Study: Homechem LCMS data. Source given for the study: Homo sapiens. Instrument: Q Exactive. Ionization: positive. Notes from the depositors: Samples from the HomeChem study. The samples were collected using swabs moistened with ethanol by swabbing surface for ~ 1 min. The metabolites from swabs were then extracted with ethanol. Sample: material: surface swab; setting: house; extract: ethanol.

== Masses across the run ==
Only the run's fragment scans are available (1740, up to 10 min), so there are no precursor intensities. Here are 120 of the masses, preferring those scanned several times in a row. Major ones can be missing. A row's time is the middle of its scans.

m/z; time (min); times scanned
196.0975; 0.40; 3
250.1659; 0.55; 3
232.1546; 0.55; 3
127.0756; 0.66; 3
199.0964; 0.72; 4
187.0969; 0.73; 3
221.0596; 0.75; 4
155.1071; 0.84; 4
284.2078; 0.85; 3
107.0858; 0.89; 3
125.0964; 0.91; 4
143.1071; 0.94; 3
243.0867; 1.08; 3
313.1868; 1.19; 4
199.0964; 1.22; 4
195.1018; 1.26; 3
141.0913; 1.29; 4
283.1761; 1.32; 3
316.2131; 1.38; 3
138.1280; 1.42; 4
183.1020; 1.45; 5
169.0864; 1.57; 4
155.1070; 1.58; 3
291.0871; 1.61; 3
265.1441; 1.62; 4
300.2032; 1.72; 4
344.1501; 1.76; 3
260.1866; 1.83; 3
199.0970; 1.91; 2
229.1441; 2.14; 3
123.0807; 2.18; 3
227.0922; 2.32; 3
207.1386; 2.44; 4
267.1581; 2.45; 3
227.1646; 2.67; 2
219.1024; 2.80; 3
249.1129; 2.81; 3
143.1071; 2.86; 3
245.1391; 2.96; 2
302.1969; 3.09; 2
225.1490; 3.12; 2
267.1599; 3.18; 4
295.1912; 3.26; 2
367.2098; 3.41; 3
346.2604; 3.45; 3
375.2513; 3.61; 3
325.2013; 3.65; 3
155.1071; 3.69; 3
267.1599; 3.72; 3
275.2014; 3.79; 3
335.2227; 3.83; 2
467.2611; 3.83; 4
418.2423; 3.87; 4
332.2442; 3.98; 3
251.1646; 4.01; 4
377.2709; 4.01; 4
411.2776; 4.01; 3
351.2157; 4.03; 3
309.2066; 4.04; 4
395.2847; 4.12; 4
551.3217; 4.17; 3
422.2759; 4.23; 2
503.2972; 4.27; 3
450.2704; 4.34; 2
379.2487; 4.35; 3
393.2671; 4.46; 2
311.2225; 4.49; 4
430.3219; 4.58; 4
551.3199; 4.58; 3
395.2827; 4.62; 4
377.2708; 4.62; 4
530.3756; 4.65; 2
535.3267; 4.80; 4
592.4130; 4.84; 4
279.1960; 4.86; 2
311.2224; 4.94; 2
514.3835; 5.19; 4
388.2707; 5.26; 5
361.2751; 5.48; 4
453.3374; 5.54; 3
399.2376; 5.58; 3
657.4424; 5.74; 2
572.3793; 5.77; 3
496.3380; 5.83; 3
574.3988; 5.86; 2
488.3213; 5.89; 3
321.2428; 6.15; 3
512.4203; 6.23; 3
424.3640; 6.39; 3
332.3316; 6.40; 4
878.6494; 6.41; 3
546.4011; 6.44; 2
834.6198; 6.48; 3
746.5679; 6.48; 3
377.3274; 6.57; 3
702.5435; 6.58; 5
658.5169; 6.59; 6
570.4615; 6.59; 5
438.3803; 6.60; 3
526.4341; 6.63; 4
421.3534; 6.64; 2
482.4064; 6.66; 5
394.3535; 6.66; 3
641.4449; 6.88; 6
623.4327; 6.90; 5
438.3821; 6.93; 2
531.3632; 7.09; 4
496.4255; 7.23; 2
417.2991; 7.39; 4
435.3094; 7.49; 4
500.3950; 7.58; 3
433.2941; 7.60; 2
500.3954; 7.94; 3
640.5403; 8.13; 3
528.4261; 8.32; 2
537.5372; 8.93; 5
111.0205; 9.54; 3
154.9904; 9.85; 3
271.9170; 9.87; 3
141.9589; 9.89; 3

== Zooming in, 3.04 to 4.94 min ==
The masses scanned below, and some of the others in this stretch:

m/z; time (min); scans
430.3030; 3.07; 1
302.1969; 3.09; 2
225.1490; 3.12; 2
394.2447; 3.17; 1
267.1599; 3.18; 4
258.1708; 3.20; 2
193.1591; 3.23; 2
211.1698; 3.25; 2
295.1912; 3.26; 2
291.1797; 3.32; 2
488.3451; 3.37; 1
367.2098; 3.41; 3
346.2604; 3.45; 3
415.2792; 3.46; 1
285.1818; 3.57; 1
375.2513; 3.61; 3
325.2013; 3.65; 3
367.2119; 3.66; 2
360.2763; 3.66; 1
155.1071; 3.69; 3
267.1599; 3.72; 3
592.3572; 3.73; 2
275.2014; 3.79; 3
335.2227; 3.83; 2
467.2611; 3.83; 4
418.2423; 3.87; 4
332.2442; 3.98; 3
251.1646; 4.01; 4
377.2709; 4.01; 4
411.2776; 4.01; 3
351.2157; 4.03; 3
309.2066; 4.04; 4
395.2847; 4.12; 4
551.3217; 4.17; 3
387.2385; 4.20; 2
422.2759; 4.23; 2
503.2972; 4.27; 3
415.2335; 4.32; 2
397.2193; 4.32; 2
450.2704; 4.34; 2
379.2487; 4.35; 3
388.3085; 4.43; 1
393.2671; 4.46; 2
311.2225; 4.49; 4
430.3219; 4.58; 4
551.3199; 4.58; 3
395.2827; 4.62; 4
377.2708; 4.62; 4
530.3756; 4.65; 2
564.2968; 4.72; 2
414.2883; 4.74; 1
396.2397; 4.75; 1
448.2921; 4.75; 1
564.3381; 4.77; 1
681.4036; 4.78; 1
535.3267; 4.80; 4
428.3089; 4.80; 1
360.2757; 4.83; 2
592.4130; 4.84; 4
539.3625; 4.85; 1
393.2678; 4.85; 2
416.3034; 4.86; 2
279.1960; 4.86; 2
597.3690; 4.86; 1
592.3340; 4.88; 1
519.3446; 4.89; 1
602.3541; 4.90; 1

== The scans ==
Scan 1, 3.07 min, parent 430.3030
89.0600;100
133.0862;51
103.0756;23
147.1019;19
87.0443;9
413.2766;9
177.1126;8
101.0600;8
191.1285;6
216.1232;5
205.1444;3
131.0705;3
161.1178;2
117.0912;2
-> Ion C19H44NO9+, likely [M+NH4]+ of C19H40O9; structure open. Likely class: Organooxygen compounds.
Fragment ions: 87.0443 = C4H7O2+; 89.0600 = C4H9O2+; 101.0600 = C5H9O2+; 103.0756 = C5H11O2+; 133.0862 = C6H13O3+; 147.1019 = C7H15O3+; 177.1126 = C8H17O4+; 191.1285 = C9H19O4+; 216.1232 = C10H18NO4+; 413.2766 = C19H41O9+

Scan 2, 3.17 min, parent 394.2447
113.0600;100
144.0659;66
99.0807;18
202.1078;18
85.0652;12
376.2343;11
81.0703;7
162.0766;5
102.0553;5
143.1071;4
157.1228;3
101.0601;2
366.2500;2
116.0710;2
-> Level 4: C18H36NO8+.
Fragment ions: 81.0703 = C6H9+; 85.0652 = C5H9O+; 99.0807 = C6H11O+; 102.0553 = C4H8NO2+; 113.0600 = C6H9O2+; 143.1071 = C8H15O2+; 144.0659 = C6H10NO3+; 162.0766 = C6H12NO4+; 202.1078 = C9H16NO4+; 376.2343 = C18H34NO7+

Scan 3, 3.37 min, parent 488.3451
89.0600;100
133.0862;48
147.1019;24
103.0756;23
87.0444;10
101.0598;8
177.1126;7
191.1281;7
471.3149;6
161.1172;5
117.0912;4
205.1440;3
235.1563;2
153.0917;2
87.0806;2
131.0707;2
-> Ion C22H50NO10+, likely [M+NH4]+ of C22H46O10; structure open. Likely class: Organooxygen compounds.
Ranked candidates for C22H46O10 [M+NH4]+: CCCOCCOCCOCCOCCOCCOCCOCCOCCOCCOC, p=0.28; COCCOCCOCCOCCOCCOCCOCCOCCOCCOC(C)C, p=0.11; something else, p=0.61
Fragment ions: 87.0444 = C4H7O2+; 89.0600 = C4H9O2+; 101.0598 = C5H9O2+; 103.0756 = C5H11O2+; 133.0862 = C6H13O3+; 147.1019 = C7H15O3+; 161.1172 = C8H17O3+; 177.1126 = C8H17O4+; 191.1281 = C9H19O4+; 471.3149 = C22H47O10+

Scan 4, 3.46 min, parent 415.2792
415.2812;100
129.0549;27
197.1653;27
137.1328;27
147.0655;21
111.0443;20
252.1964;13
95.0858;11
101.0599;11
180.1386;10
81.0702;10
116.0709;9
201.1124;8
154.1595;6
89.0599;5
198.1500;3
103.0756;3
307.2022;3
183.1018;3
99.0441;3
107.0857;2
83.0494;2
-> Fragments with one fitting formula: 154.1595 C10H20N+, 137.1328 C10H17+, 129.0549 C6H9O3+, 116.0709 C5H10NO2+, 111.0443 C6H7O2+, 107.0857 C8H11+, 101.0599 C5H9O2+, 95.0858 C7H11+, 89.0599 C4H9O2+, 83.0494 C5H7O+, 81.0702 C6H9+.

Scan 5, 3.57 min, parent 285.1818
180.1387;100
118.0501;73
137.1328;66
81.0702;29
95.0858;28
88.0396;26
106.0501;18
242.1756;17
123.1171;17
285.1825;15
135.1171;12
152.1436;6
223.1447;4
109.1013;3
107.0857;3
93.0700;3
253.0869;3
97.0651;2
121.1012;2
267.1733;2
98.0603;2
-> The ion is C14H25N2O4+.
Fragment ions: 81.0702 = C6H9+; 88.0396 = C3H6NO2+; 95.0858 = C7H11+; 106.0501 = C3H8NO3+; 118.0501 = C4H8NO3+; 123.1171 = C9H15+; 135.1171 = C10H15+; 137.1328 = C10H17+; 152.1436 = C10H18N+; 180.1387 = C11H18NO+; 223.1447 = C12H19N2O2+; 242.1756 = C13H24NO3+; 285.1825 = C14H25N2O4+ precursor

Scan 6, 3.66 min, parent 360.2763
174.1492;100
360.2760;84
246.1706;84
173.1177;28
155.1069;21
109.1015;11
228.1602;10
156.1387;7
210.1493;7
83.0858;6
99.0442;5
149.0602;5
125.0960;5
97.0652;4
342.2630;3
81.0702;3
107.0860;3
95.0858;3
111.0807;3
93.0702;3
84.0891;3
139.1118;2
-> Formula C19H37NO5 ([M+H]+), rings plus double bonds: 2. No structure assigned.
Fragment ions: 83.0858 = C6H11+; 99.0442 = C5H7O2+; 109.1015 = C8H13+; 149.0602 = C9H9O2+; 155.1069 = C9H15O2+; 156.1387 = C9H18NO+; 173.1177 = C9H17O3+; 174.1492 = C9H20NO2+; 228.1602 = C12H22NO3+; 246.1706 = C12H24NO4+; 360.2760 = C19H38NO5+ precursor

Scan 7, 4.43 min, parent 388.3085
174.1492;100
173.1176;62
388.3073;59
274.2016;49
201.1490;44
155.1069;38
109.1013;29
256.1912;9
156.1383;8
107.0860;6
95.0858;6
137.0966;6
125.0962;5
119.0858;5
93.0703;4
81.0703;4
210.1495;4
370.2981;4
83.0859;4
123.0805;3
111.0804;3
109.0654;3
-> Ranked ion formulas (unconfirmed): C21H42NO5+ 0.78. If right, neutral C21H41NO5, [M+H]+. Assuming C21H42NO5+: peaks explained: 274.2016 C14H28NO4+, 256.1912 C14H26NO3+, 210.1495 C12H20NO2+, 201.1490 C11H21O3+, 174.1492 C9H20NO2+, 173.1176 C9H17O3+, 156.1383 C9H18NO+, 155.1069 C9H15O2+, 137.0966 C9H13O+, 119.0858 C9H11+, 109.1013 C8H13+, 107.0860 C8H11+, 95.0858 C7H11+, 93.0703 C7H9+, 83.0859 C6H11+, 81.0703 C6H9+.

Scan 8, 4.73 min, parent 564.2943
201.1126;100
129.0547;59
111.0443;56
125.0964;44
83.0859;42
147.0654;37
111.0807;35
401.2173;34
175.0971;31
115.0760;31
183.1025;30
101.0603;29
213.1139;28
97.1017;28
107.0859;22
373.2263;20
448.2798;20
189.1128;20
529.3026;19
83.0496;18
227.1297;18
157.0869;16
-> Fragments with one fitting formula: 157.0869 C8H13O3+, 115.0760 C6H11O2+, 111.0807 C7H11O+, 111.0443 C6H7O2+, 107.0859 C8H11+, 101.0603 C5H9O2+, 97.1017 C7H13+, 83.0859 C6H11+, 83.0496 C5H7O+. Ranked ion formulas (unconfirmed): C31H43NNaO7+ 0.15.

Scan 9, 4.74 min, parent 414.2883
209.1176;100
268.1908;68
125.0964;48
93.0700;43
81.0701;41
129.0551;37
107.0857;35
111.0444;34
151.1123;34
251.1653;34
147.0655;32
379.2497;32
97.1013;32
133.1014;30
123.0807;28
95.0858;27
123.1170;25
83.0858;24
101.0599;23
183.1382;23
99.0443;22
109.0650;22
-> Ion formula probably C22H40NO6+. A better scan would help confirm this.
Fragment ions: 81.0701 = C6H9+; 83.0858 = C6H11+; 93.0700 = C7H9+; 95.0858 = C7H11+; 97.1013 = C7H13+; 99.0443 = C5H7O2+; 101.0599 = C5H9O2+; 107.0857 = C8H11+; 109.0650 = C7H9O+; 111.0444 = C6H7O2+; 123.1170 = C9H15+; 129.0551 = C6H9O3+; 133.1014 = C10H13+; 147.0655 = C6H11O4+; 151.1123 = C10H15O+; 183.1382 = C11H19O2+; 209.1176 = C12H17O3+; 251.1653 = C15H23O3+; 268.1908 = C15H26NO3+; 379.2497 = C22H35O5+

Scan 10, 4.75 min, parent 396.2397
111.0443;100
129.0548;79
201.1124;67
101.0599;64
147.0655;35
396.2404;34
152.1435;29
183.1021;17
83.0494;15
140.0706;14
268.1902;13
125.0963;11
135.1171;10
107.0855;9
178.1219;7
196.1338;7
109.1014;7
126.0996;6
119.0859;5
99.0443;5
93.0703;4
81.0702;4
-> Formula only (level 4): C21H33NO6, [M+H]+.
Fragment ions: 81.0702 = C6H9+; 83.0494 = C5H7O+; 93.0703 = C7H9+; 99.0443 = C5H7O2+; 101.0599 = C5H9O2+; 107.0855 = C8H11+; 109.1014 = C8H13+; 111.0443 = C6H7O2+; 119.0859 = C9H11+; 129.0548 = C6H9O3+; 135.1171 = C10H15+; 140.0706 = C7H10NO2+; 147.0655 = C6H11O4+; 152.1435 = C10H18N+; 183.1021 = C10H15O3+; 196.1338 = C11H18NO2+; 201.1124 = C10H17O4+; 268.1902 = C15H26NO3+; 396.2404 = C21H34NO6+ precursor

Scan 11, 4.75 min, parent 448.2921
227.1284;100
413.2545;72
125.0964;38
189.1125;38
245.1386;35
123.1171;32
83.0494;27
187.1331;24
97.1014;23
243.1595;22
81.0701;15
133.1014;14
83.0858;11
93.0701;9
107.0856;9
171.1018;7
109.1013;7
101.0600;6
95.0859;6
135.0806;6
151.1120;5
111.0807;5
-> Ion formula probably C22H42NO8+.
Fragment ions: 81.0701 = C6H9+; 83.0494 = C5H7O+; 83.0858 = C6H11+; 93.0701 = C7H9+; 95.0859 = C7H11+; 97.1014 = C7H13+; 101.0600 = C5H9O2+; 107.0856 = C8H11+; 109.1013 = C8H13+; 111.0807 = C7H11O+; 123.1171 = C9H15+; 133.1014 = C10H13+; 151.1120 = C10H15O+; 171.1018 = C9H15O3+; 187.1331 = C10H19O3+; 189.1125 = C9H17O4+; 227.1284 = C12H19O4+; 243.1595 = C13H23O4+; 245.1386 = C12H21O5+; 413.2545 = C22H37O7+

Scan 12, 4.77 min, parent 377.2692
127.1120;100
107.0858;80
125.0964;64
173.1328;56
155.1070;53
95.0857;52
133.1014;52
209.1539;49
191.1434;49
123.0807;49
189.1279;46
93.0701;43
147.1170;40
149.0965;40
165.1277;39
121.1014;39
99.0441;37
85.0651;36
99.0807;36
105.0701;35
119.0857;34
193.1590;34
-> Ion formula probably C23H37O4+. A better scan would help confirm this.
Fragment ions: 85.0651 = C5H9O+; 93.0701 = C7H9+; 95.0857 = C7H11+; 99.0441 = C5H7O2+; 99.0807 = C6H11O+; 105.0701 = C8H9+; 107.0858 = C8H11+; 119.0857 = C9H11+; 127.1120 = C8H15O+; 133.1014 = C10H13+; 147.1170 = C11H15+; 149.0965 = C10H13O+; 155.1070 = C9H15O2+; 165.1277 = C11H17O+; 173.1328 = C13H17+; 189.1279 = C13H17O+; 191.1434 = C13H19O+; 193.1590 = C13H21O+; 209.1539 = C13H21O2+

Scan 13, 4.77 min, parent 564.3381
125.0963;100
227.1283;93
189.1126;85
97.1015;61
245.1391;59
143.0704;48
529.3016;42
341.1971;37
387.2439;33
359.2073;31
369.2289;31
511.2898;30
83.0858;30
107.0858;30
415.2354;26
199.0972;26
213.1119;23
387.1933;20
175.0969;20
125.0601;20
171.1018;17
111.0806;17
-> Ion formula probably C27H50NO11+.
Fragment ions: 83.0858 = C6H11+; 97.1015 = C7H13+; 107.0858 = C8H11+; 111.0806 = C7H11O+; 125.0601 = C7H9O2+; 143.0704 = C7H11O3+; 171.1018 = C9H15O3+; 175.0969 = C8H15O4+; 189.1126 = C9H17O4+; 199.0972 = C10H15O4+; 213.1119 = C11H17O4+; 227.1283 = C12H19O4+; 245.1391 = C12H21O5+; 341.1971 = C18H29O6+; 359.2073 = C18H31O7+; 369.2289 = C20H33O6+; 415.2354 = C21H35O8+; 511.2898 = C27H43O9+; 529.3016 = C27H45O10+

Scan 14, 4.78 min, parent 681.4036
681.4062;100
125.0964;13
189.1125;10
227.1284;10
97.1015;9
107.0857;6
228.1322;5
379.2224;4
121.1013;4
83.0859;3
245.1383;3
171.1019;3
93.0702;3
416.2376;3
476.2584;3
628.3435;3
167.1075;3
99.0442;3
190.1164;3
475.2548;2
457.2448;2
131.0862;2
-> Ion C31H62NaO14+, likely [M+Na]+ of C31H62O14; structure open. Another ion of the same compound would help confirm this.
Fragment ions: 83.0859 = C6H11+; 93.0702 = C7H9+; 97.1015 = C7H13+; 99.0442 = C5H7O2+; 107.0857 = C8H11+; 131.0862 = C10H11+; 167.1075 = C10H15O2+; 171.1019 = C9H15O3+; 189.1125 = C9H17O4+; 227.1284 = C12H19O4+; 245.1383 = C12H21O5+; 475.2548 = C21H40NaO10+; 681.4062 = C31H62NaO14+ precursor

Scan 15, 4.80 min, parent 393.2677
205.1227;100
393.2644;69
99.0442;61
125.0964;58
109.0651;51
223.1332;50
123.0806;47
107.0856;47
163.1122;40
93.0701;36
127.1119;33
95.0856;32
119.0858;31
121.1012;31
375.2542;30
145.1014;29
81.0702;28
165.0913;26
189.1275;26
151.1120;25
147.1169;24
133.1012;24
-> Ion formula probably C23H37O5+.
Fragment ions: 81.0702 = C6H9+; 93.0701 = C7H9+; 95.0856 = C7H11+; 99.0442 = C5H7O2+; 107.0856 = C8H11+; 109.0651 = C7H9O+; 119.0858 = C9H11+; 127.1119 = C8H15O+; 133.1012 = C10H13+; 145.1014 = C11H13+; 147.1169 = C11H15+; 151.1120 = C10H15O+; 163.1122 = C11H15O+; 165.0913 = C10H13O2+; 189.1275 = C13H17O+; 205.1227 = C13H17O2+; 223.1332 = C13H19O3+; 375.2542 = C23H35O4+; 393.2644 = C23H37O5+ precursor

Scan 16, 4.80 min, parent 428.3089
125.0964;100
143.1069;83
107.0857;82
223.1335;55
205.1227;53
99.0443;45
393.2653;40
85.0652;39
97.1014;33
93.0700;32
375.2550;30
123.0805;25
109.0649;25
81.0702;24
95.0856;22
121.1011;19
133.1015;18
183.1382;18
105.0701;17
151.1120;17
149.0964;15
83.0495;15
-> Fragments with one fitting formula: 149.0964 C10H13O+, 133.1015 C10H13+, 107.0857 C8H11+, 105.0701 C8H9+, 99.0443 C5H7O2+, 97.1014 C7H13+, 95.0856 C7H11+, 93.0700 C7H9+, 85.0652 C5H9O+, 83.0495 C5H7O+, 81.0702 C6H9+.

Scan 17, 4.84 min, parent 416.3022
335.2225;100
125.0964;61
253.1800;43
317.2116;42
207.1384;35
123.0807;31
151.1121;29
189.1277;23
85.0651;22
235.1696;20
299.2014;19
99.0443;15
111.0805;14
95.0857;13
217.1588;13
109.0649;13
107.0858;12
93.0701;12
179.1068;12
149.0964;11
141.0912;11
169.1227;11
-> Ranked ion formulas (unconfirmed): C22H42NO6+ 0.67. Assuming C22H42NO6+: fragments: 335.2225 C20H31O4+, 317.2116 C20H29O3+, 299.2014 C20H27O2+, 253.1800 C15H25O3+, 217.1588 C15H21O+, 207.1384 C13H19O2+, 189.1277 C13H17O+, 179.1068 C11H15O2+, 169.1227 C10H17O2+, 151.1121 C10H15O+, 149.0964 C10H13O+, 141.0912 C8H13O2+, 111.0805 C7H11O+, 109.0649 C7H9O+, 107.0858 C8H11+, 99.0443 C5H7O2+, 95.0857 C7H11+, 93.0701 C7H9+, 85.0651 C5H9O+.

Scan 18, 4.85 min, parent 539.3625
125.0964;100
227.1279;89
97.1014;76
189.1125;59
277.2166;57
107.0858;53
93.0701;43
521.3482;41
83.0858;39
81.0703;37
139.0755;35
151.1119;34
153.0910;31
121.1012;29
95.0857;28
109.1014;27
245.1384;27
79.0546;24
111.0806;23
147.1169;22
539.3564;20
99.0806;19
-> Ion formula probably C30H51O8+. A better scan would help confirm this.
Fragment ions: 79.0546 = C6H7+; 81.0703 = C6H9+; 83.0858 = C6H11+; 93.0701 = C7H9+; 95.0857 = C7H11+; 97.1014 = C7H13+; 99.0806 = C6H11O+; 107.0858 = C8H11+; 109.1014 = C8H13+; 111.0806 = C7H11O+; 139.0755 = C8H11O2+; 147.1169 = C11H15+; 151.1119 = C10H15O+; 153.0910 = C9H13O2+; 189.1125 = C9H17O4+; 227.1279 = C12H19O4+; 245.1384 = C12H21O5+; 277.2166 = C18H29O2+; 521.3482 = C30H49O7+; 539.3564 = C30H51O8+ precursor

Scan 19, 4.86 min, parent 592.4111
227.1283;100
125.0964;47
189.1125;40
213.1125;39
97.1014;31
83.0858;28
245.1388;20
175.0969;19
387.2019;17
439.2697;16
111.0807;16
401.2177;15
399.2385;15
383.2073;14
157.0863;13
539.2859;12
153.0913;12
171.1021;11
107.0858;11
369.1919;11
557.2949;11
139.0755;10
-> Fragments with one fitting formula: 171.1021 C9H15O3+, 157.0863 C8H13O3+, 111.0807 C7H11O+, 107.0858 C8H11+, 97.1014 C7H13+, 83.0858 C6H11+.

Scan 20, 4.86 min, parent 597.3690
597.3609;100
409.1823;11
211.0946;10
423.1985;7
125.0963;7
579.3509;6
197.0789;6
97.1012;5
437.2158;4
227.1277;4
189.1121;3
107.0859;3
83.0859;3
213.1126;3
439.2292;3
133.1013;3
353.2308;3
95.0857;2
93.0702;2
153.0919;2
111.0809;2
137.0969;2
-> Fragments with one fitting formula: 153.0919 C9H13O2+, 137.0969 C9H13O+, 133.1013 C10H13+, 111.0809 C7H11O+, 107.0859 C8H11+, 97.1012 C7H13+, 95.0857 C7H11+, 93.0702 C7H9+, 83.0859 C6H11+.

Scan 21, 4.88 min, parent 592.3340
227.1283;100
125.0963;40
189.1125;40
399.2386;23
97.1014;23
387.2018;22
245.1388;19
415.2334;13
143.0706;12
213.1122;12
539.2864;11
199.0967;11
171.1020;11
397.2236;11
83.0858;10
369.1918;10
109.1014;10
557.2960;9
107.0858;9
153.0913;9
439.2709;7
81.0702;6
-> Ion formula probably C28H50NO12+.
Fragment ions: 81.0702 = C6H9+; 83.0858 = C6H11+; 97.1014 = C7H13+; 107.0858 = C8H11+; 109.1014 = C8H13+; 143.0706 = C7H11O3+; 153.0913 = C9H13O2+; 171.1020 = C9H15O3+; 189.1125 = C9H17O4+; 199.0967 = C10H15O4+; 213.1122 = C11H17O4+; 227.1283 = C12H19O4+; 245.1388 = C12H21O5+; 369.1918 = C19H29O7+; 387.2018 = C19H31O8+; 397.2236 = C21H33O7+; 399.2386 = C21H35O7+; 415.2334 = C21H35O8+; 439.2709 = C24H39O7+; 539.2864 = C28H43O10+; 557.2960 = C28H45O11+

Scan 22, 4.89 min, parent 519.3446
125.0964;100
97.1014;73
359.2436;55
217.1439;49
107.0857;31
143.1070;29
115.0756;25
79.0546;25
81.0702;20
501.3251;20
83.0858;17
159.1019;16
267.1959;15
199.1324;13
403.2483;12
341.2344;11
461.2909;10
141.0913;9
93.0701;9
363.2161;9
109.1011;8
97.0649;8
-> Fragments with one fitting formula: 159.1019 C8H15O3+, 143.1070 C8H15O2+, 141.0913 C8H13O2+, 115.0756 C6H11O2+, 109.1011 C8H13+, 107.0857 C8H11+, 97.1014 C7H13+, 93.0701 C7H9+, 83.0858 C6H11+, 81.0702 C6H9+, 79.0546 C6H7+. Ranked ion formulas (unconfirmed): C29H47N2O6+ 0.44.

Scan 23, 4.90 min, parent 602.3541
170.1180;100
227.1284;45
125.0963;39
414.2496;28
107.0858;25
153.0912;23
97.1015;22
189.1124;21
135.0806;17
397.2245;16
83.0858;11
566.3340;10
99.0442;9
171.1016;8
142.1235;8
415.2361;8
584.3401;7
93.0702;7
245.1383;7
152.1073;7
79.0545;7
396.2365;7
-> Ion formula probably C30H52NO11+.
Fragment ions: 79.0545 = C6H7+; 83.0858 = C6H11+; 93.0702 = C7H9+; 97.1015 = C7H13+; 99.0442 = C5H7O2+; 107.0858 = C8H11+; 142.1235 = C8H16NO+; 152.1073 = C9H14NO+; 153.0912 = C9H13O2+; 170.1180 = C9H16NO2+; 171.1016 = C9H15O3+; 189.1124 = C9H17O4+; 227.1284 = C12H19O4+; 245.1383 = C12H21O5+; 397.2245 = C21H33O7+; 414.2496 = C21H36NO7+; 566.3340 = C30H48NO9+

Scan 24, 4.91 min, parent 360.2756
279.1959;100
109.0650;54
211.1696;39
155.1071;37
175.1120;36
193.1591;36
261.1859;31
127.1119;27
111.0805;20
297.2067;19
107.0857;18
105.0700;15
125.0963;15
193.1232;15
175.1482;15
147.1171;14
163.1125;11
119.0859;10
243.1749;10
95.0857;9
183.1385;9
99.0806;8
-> Ion formula probably C19H38NO5+. This spectrum alone may not be enough to confirm it.
Fragment ions: 95.0857 = C7H11+; 99.0806 = C6H11O+; 105.0700 = C8H9+; 107.0857 = C8H11+; 109.0650 = C7H9O+; 111.0805 = C7H11O+; 119.0859 = C9H11+; 127.1119 = C8H15O+; 147.1171 = C11H15+; 155.1071 = C9H15O2+; 163.1125 = C11H15O+; 175.1120 = C12H15O+; 175.1482 = C13H19+; 183.1385 = C11H19O2+; 193.1232 = C12H17O2+; 193.1591 = C13H21O+; 211.1696 = C13H23O2+; 243.1749 = C17H23O+; 261.1859 = C17H25O2+; 279.1959 = C17H27O3+; 297.2067 = C17H29O4+

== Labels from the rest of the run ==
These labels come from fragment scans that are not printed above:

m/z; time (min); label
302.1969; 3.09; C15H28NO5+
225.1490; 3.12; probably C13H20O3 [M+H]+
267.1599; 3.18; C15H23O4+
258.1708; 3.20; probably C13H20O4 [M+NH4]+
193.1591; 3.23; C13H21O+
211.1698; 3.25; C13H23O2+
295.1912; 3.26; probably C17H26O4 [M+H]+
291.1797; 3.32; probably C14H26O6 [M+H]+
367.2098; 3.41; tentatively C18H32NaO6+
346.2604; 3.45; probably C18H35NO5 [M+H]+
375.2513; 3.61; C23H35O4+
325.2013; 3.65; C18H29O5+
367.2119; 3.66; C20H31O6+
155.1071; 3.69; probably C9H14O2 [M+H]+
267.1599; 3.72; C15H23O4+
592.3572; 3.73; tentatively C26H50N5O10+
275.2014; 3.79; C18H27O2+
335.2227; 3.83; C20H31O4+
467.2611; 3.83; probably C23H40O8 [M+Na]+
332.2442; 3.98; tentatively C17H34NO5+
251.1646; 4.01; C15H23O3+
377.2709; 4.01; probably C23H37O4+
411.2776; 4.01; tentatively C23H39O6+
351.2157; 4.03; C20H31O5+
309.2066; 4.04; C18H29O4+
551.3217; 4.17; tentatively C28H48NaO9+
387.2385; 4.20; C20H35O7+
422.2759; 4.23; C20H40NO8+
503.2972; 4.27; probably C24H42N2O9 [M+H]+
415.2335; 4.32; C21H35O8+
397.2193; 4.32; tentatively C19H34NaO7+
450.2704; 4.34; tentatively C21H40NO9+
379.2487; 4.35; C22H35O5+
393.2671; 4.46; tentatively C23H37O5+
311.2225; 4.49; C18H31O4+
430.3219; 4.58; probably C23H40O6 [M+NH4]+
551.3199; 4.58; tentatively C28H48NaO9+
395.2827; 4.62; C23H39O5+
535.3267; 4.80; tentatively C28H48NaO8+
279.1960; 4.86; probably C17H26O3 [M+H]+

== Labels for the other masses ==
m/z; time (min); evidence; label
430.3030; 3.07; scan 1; probably C19H40O9 [M+NH4]+
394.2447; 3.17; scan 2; C18H36NO8+
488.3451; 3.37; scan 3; probably C22H46O10 [M+NH4]+
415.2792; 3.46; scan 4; unlabelled
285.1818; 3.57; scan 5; C14H25N2O4+
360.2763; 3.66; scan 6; probably C19H37NO5 [M+H]+
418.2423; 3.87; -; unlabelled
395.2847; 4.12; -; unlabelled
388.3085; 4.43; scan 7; unlabelled
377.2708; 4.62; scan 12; tentatively C23H37O4+
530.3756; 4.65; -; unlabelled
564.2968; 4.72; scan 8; unlabelled
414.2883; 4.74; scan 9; tentatively C22H40NO6+
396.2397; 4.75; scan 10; probably C21H33NO6 [M+H]+
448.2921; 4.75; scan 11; tentatively C22H42NO8+
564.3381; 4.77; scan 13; tentatively C27H50NO11+
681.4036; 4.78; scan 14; probably C31H62O14 [M+Na]+
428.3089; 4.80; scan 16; unlabelled
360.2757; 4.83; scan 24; tentatively C19H38NO5+
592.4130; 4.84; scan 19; unlabelled
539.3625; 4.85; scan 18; tentatively C30H51O8+
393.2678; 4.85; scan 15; tentatively C23H37O5+
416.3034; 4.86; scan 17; unlabelled
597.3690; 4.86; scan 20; unlabelled
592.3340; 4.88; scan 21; tentatively C28H50NO12+
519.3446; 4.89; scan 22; unlabelled
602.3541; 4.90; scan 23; tentatively C30H52NO11+